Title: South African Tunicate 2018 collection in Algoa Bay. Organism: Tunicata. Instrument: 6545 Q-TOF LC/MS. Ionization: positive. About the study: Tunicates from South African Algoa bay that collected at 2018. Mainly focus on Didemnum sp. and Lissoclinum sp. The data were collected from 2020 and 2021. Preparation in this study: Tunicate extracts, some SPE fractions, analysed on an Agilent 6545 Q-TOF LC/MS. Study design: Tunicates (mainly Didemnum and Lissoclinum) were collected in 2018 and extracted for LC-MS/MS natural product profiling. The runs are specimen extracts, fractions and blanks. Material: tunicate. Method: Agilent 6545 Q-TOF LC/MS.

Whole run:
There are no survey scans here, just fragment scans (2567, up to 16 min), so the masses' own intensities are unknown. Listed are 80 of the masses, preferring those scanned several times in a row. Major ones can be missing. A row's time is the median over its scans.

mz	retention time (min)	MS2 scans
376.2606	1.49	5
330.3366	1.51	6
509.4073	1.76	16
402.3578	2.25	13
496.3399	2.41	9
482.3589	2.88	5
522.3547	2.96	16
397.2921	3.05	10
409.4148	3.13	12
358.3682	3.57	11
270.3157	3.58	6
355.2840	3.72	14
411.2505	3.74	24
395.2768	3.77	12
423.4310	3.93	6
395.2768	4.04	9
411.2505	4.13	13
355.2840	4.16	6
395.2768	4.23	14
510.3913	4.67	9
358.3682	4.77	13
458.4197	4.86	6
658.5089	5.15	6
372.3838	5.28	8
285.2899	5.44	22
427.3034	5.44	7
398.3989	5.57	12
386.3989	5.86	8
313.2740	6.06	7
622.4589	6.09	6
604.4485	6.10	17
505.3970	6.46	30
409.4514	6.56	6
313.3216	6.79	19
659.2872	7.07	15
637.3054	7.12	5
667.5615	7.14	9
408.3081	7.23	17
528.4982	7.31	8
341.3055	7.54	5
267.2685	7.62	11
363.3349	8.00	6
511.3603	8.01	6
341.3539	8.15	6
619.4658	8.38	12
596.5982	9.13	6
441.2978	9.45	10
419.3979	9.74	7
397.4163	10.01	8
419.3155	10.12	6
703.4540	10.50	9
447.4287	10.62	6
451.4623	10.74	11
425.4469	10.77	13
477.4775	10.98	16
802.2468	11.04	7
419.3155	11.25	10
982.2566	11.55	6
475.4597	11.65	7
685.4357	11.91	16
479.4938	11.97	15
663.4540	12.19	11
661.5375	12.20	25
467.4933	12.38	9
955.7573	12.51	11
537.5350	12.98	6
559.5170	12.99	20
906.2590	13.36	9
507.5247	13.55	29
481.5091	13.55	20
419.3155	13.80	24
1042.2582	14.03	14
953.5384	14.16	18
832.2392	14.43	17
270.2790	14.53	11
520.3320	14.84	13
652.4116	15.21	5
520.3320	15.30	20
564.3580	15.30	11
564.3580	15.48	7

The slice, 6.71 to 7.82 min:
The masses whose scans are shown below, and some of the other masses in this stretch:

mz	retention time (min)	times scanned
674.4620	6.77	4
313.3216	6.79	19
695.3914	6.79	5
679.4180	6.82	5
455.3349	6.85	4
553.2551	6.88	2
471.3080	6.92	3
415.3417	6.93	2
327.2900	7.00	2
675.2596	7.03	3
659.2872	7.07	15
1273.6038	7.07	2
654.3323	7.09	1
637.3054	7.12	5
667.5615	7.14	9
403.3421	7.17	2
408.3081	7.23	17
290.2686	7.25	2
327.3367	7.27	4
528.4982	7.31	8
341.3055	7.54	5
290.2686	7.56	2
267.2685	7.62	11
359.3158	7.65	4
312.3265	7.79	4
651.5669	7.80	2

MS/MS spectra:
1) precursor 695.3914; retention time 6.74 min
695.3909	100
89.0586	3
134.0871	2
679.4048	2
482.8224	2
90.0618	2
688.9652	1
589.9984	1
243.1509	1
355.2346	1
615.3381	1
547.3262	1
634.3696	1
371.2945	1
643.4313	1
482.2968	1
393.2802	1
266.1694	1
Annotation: Tentative composition C39H60KO8+. Another ion of the same compound would help confirm this.

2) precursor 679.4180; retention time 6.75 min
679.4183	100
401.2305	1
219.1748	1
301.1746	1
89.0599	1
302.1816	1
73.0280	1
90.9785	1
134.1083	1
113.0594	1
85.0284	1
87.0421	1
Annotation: Tentative composition C39H60NaO8+. Confidence 0.59.
Structure candidates for C39H60O8 [M+Na]+, most likely first: CC(C)(C)c1cc(CCC(=O)OCC(CO)(CO)COC(=O)CCc2cc(C(C)(C)C)c(O)c(C(C)(C)C)c2)cc(C(C)(C)C)c1O 0.22; other 0.78
Peaks: m/z 679.4183 precursor; m/z 219.1748 C15H23O+; m/z 134.1083 C10H14+•; m/z 113.0594 C6H9O2+; m/z 90.9785 C3NaO2+; m/z 85.0284 C4H5O2+; m/z 73.0280 C3H5O2+

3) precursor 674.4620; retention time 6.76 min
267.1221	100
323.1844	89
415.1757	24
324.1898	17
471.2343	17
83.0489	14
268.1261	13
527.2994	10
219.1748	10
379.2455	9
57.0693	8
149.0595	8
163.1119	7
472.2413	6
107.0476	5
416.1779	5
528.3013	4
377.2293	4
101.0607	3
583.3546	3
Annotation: Likely CC(C)(C)c1cc(CCC(=O)OCC(CO)(CO)COC(=O)CCc2cc(C(C)(C)C)c(O)c(C(C)(C)C)c2)cc(C(C)(C)C)c1O (C39H60O8, [M+NH4]+). Confidence 0.74. Class: Benzene and substituted derivatives.
Structure candidates for C39H60O8 [M+NH4]+, most likely first: CC(C)(C)c1cc(CCC(=O)OCC(CO)(CO)COC(=O)CCc2cc(C(C)(C)C)c(O)c(C(C)(C)C)c2)cc(C(C)(C)C)c1O 0.74; other 0.26
Peaks: m/z 379.2455 C22H35O5+; m/z 323.1844 C18H27O5+; m/z 267.1221 C14H19O5+; m/z 219.1748 C15H23O+ (*Cc1cc(C(C)(C)C)c(O)c(C(C)(C)C)c1); m/z 163.1119 C11H15O+; m/z 149.0595 C9H9O2+; m/z 83.0489 C5H7O+; m/z 57.0693 C4H9+ (*C(C)(C)C)

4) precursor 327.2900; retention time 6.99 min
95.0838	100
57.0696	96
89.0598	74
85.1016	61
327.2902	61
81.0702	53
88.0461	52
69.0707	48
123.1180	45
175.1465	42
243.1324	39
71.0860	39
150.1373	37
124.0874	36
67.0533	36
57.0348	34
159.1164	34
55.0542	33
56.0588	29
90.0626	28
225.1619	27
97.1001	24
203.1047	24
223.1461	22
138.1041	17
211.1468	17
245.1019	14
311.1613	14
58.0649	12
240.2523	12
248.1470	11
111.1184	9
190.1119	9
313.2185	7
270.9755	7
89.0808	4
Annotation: Tentative composition C20H39O3+.

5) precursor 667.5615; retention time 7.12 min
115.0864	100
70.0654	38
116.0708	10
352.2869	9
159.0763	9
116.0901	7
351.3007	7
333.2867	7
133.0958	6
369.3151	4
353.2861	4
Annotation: Ion C39H75N2O6+, likely [M+H]+ of C39H74N2O6; structure open. Confidence 0.85. Class: Carboxylic acids and derivatives.
Structure candidates for C39H74N2O6 [M+H]+, most likely first: CCCCCCC=CCCCCCCCC(O)CC(=O)OC(CCCCCCCCCCCCC)CC(=O)NC(CCCN)C(=O)O (in silico) 0.11; other 0.89
Peaks: m/z 351.3007 C21H39N2O2+; m/z 159.0763 C6H11N2O3+; m/z 116.0708 C5H10NO2+; m/z 115.0864 C5H11N2O+; m/z 70.0654 C4H8N+

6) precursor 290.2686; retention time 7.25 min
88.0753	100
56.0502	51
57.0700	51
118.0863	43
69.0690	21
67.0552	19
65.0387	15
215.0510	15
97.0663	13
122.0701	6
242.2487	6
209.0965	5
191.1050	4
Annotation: The ion is C16H36NO3+. Confidence 0.97. Class: Organonitrogen compounds.
Peaks: m/z 242.2487 C15H32NO+ (loss of CH4O2); m/z 118.0863 C5H12NO2+; m/z 88.0753 C4H10NO+; m/z 69.0690 C5H9+; m/z 65.0387 C5H5+; m/z 57.0700 C4H9+; m/z 56.0502 C3H6N+

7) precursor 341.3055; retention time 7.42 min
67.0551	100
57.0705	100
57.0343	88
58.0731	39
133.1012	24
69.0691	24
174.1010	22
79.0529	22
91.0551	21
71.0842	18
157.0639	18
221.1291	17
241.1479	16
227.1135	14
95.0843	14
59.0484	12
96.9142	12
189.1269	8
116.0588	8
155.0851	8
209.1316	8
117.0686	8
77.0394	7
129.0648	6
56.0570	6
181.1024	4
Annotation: The ion is C21H41O3+. Confidence 0.99.
Peaks: m/z 133.1012 C10H13+; m/z 77.0394 C6H5+; m/z 69.0691 C5H9+; m/z 67.0551 C5H7+; m/z 59.0484 C3H7O+; m/z 57.0705 C4H9+; m/z 57.0343 C3H5O+

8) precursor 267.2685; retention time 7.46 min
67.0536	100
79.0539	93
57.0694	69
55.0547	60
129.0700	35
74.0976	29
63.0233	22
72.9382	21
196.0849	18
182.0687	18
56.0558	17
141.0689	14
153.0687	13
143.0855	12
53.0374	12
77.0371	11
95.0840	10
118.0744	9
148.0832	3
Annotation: The ion is C18H35O+. Confidence 0.96.
Structure candidates for C18H34O [M+H]+, most likely first: octadecenal, CCCCCCCCC=CCCCCCCCC=O 0.29; other 0.71
Peaks: m/z 79.0539 C6H7+; m/z 67.0536 C5H7+; m/z 57.0694 C4H9+; m/z 55.0547 C4H7+

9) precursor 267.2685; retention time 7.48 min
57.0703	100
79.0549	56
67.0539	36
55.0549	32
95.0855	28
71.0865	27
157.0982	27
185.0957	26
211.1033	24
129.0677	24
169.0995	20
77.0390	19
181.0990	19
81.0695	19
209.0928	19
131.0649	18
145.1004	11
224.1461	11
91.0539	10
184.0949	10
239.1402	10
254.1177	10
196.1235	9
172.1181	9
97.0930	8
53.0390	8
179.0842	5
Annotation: The ion is C18H35O+. Confidence 1.00.
Peaks: m/z 95.0855 C7H11+; m/z 81.0695 C6H9+; m/z 79.0549 C6H7+; m/z 67.0539 C5H7+; m/z 57.0703 C4H9+; m/z 55.0549 C4H7+; m/z 53.0390 C4H5+

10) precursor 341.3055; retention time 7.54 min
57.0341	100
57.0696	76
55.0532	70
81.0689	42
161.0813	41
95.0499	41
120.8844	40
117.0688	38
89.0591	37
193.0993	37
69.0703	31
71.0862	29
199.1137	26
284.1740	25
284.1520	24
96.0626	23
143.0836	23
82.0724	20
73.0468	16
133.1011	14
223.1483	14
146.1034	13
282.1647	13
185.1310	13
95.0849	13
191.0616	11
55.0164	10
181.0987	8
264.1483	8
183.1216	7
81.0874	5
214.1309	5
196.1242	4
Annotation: The ion is C21H41O3+. Confidence 0.99.
Peaks: m/z 133.1011 C10H13+; m/z 117.0688 C9H9+; m/z 95.0849 C7H11+; m/z 95.0499 C6H7O+; m/z 81.0689 C6H9+; m/z 71.0862 C5H11+; m/z 69.0703 C5H9+; m/z 57.0696 C4H9+; m/z 57.0341 C3H5O+; m/z 55.0532 C4H7+

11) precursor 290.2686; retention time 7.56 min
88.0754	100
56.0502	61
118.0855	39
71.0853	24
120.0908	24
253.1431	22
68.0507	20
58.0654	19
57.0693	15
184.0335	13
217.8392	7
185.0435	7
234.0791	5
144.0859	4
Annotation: The ion is C16H36NO3+. Confidence 0.97. Class: Organonitrogen compounds.
Peaks: m/z 118.0855 C5H12NO2+; m/z 88.0754 C4H10NO+; m/z 71.0853 C5H11+; m/z 58.0654 C3H8N+; m/z 57.0693 C4H9+; m/z 56.0502 C3H6N+

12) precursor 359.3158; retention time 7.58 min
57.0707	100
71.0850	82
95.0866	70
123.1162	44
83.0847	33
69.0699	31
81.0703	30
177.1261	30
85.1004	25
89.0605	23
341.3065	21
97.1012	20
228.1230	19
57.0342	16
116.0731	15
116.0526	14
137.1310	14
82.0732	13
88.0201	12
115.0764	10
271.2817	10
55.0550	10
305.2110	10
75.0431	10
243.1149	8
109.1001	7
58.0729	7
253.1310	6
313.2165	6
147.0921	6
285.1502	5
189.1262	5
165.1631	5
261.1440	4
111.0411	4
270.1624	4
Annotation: Lipid MG 18:0 (C21H42O4, [M+H]+); chains and positions are not fixed. Confidence 0.90.
Peaks: m/z 177.1261 C12H17O+; m/z 165.1631 C12H21+; m/z 123.1162 C9H15+; m/z 109.1001 C8H13+; m/z 97.1012 C7H13+; m/z 85.1004 C6H13+; m/z 83.0847 C6H11+; m/z 81.0703 C6H9+; m/z 75.0431 C3H7O2+; m/z 71.0850 C5H11+; m/z 69.0699 C5H9+; m/z 57.0707 C4H9+; m/z 57.0342 C3H5O+; m/z 55.0550 C4H7+

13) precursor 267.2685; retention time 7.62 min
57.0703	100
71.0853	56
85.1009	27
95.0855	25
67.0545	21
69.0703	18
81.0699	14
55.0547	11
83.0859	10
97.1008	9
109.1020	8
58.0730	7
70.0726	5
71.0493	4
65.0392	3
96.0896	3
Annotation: The ion is C18H35O+. Confidence 1.00. Class: Fatty Acyls.
Peaks: m/z 109.1020 C8H13+; m/z 97.1008 C7H13+; m/z 95.0855 C7H11+; m/z 85.1009 C6H13+; m/z 83.0859 C6H11+; m/z 81.0699 C6H9+; m/z 71.0853 C5H11+; m/z 69.0703 C5H9+; m/z 67.0545 C5H7+; m/z 57.0703 C4H9+; m/z 55.0547 C4H7+

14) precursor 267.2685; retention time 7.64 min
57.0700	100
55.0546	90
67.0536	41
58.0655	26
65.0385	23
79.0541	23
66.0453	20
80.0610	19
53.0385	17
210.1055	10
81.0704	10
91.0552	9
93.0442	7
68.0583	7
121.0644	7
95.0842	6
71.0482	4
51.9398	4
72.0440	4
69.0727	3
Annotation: The ion is C18H35O+. Confidence 1.00.
Peaks: m/z 81.0704 C6H9+; m/z 79.0541 C6H7+; m/z 67.0536 C5H7+; m/z 65.0385 C5H5+; m/z 57.0700 C4H9+; m/z 55.0546 C4H7+; m/z 53.0385 C4H5+

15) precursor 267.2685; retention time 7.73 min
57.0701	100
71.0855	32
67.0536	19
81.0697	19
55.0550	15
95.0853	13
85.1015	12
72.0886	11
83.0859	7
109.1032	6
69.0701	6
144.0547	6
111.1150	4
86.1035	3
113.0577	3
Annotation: The ion is C18H35O+. Confidence 1.00. Class: Fatty Acyls.
Peaks: m/z 95.0853 C7H11+; m/z 85.1015 C6H13+; m/z 83.0859 C6H11+; m/z 81.0697 C6H9+; m/z 71.0855 C5H11+; m/z 69.0701 C5H9+; m/z 67.0536 C5H7+; m/z 57.0701 C4H9+; m/z 55.0550 C4H7+

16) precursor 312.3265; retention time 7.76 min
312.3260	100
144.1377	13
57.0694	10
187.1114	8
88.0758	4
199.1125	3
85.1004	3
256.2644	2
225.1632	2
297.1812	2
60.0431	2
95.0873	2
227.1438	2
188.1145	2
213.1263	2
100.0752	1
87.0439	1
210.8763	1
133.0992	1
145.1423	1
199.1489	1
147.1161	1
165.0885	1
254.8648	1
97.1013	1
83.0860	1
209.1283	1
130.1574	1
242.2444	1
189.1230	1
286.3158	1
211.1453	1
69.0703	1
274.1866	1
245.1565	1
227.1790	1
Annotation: Tentative composition C20H42NO+. Confidence 0.89.
Structure candidates for C20H41NO [M+H]+, most likely first: N-dodecyloctanamide, CCCCCCCCCCCCNC(=O)CCCCCCC 0.07; Icosanamide, CCCCCCCCCCCCCCCCCCCC(N)=O 0.05; other 0.88
Peaks: m/z 312.3260 precursor; m/z 256.2644 C16H34NO+ (loss of C4H8); m/z 144.1377 C8H18NO+; m/z 100.0752 C5H10NO+; m/z 97.1013 C7H13+; m/z 88.0758 C4H10NO+; m/z 85.1004 C6H13+; m/z 83.0860 C6H11+; m/z 69.0703 C5H9+; m/z 57.0694 C4H9+

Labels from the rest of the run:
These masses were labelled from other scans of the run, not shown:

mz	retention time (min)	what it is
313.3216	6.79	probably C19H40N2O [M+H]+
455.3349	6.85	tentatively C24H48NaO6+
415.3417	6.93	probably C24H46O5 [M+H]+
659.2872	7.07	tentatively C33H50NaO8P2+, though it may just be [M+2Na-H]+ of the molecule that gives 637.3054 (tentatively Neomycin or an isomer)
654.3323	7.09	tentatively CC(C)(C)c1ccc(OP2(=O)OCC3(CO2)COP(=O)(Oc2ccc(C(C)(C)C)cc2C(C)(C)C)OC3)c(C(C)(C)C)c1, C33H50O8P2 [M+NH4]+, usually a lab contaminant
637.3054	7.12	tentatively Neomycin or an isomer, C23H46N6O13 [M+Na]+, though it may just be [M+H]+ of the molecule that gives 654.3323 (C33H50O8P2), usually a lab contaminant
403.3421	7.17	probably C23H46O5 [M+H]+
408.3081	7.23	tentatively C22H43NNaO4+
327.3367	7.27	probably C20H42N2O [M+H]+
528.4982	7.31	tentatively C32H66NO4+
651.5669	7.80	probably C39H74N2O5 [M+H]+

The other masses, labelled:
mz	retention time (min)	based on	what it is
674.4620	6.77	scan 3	likely CC(C)(C)c1cc(CCC(=O)OCC(CO)(CO)COC(=O)CCc2cc(C(C)(C)C)c(O)c(C(C)(C)C)c2)cc(C(C)(C)C)c1O, C39H60O8 [M+NH4]+, usually a lab contaminant
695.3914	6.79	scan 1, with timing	probably [M+K]+ of the molecule that gives 674.4620 (C39H60O8), usually a lab contaminant
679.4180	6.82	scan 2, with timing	probably [M+Na]+ of the molecule that gives 674.4620 (C39H60O8), usually a lab contaminant
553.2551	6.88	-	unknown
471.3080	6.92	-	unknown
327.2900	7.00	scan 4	tentatively C20H39O3+
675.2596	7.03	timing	probably [M+K]+ of the molecule that gives 654.3323 (C33H50O8P2), usually a lab contaminant
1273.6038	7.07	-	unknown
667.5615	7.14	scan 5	probably C39H74N2O6 [M+H]+
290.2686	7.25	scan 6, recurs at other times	C16H36NO3+ (perhaps background, or a peak's tail)
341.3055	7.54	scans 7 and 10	C21H41O3+
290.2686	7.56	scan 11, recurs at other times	C16H36NO3+ (perhaps background, or a peak's tail)
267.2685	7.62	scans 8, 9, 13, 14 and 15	C18H35O+
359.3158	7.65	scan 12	MG 18:0, C21H42O4 [M+H]+
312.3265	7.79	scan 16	tentatively C20H42NO+

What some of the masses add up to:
- At 6.77 min, 3 masses probably come from one molecule, likely CC(C)(C)c1cc(CCC(=O)OCC(CO)(CO)COC(=O)CCc2cc(C(C)(C)C)c(O)c(C(C)(C)C)c2)cc(C(C)(C)C)c1O (C39H60O8), usually a lab contaminant: 674.4620 [M+NH4]+, 679.4180 [M+Na]+ and 695.3914 [M+K]+.
- At 7.09 min, 2 masses probably come from one molecule, tentatively CC(C)(C)c1ccc(OP2(=O)OCC3(CO2)COP(=O)(Oc2ccc(C(C)(C)C)cc2C(C)(C)C)OC3)c(C(C)(C)C)c1 (C33H50O8P2), usually a lab contaminant: 654.3323 [M+NH4]+ and 675.2596 [M+K]+.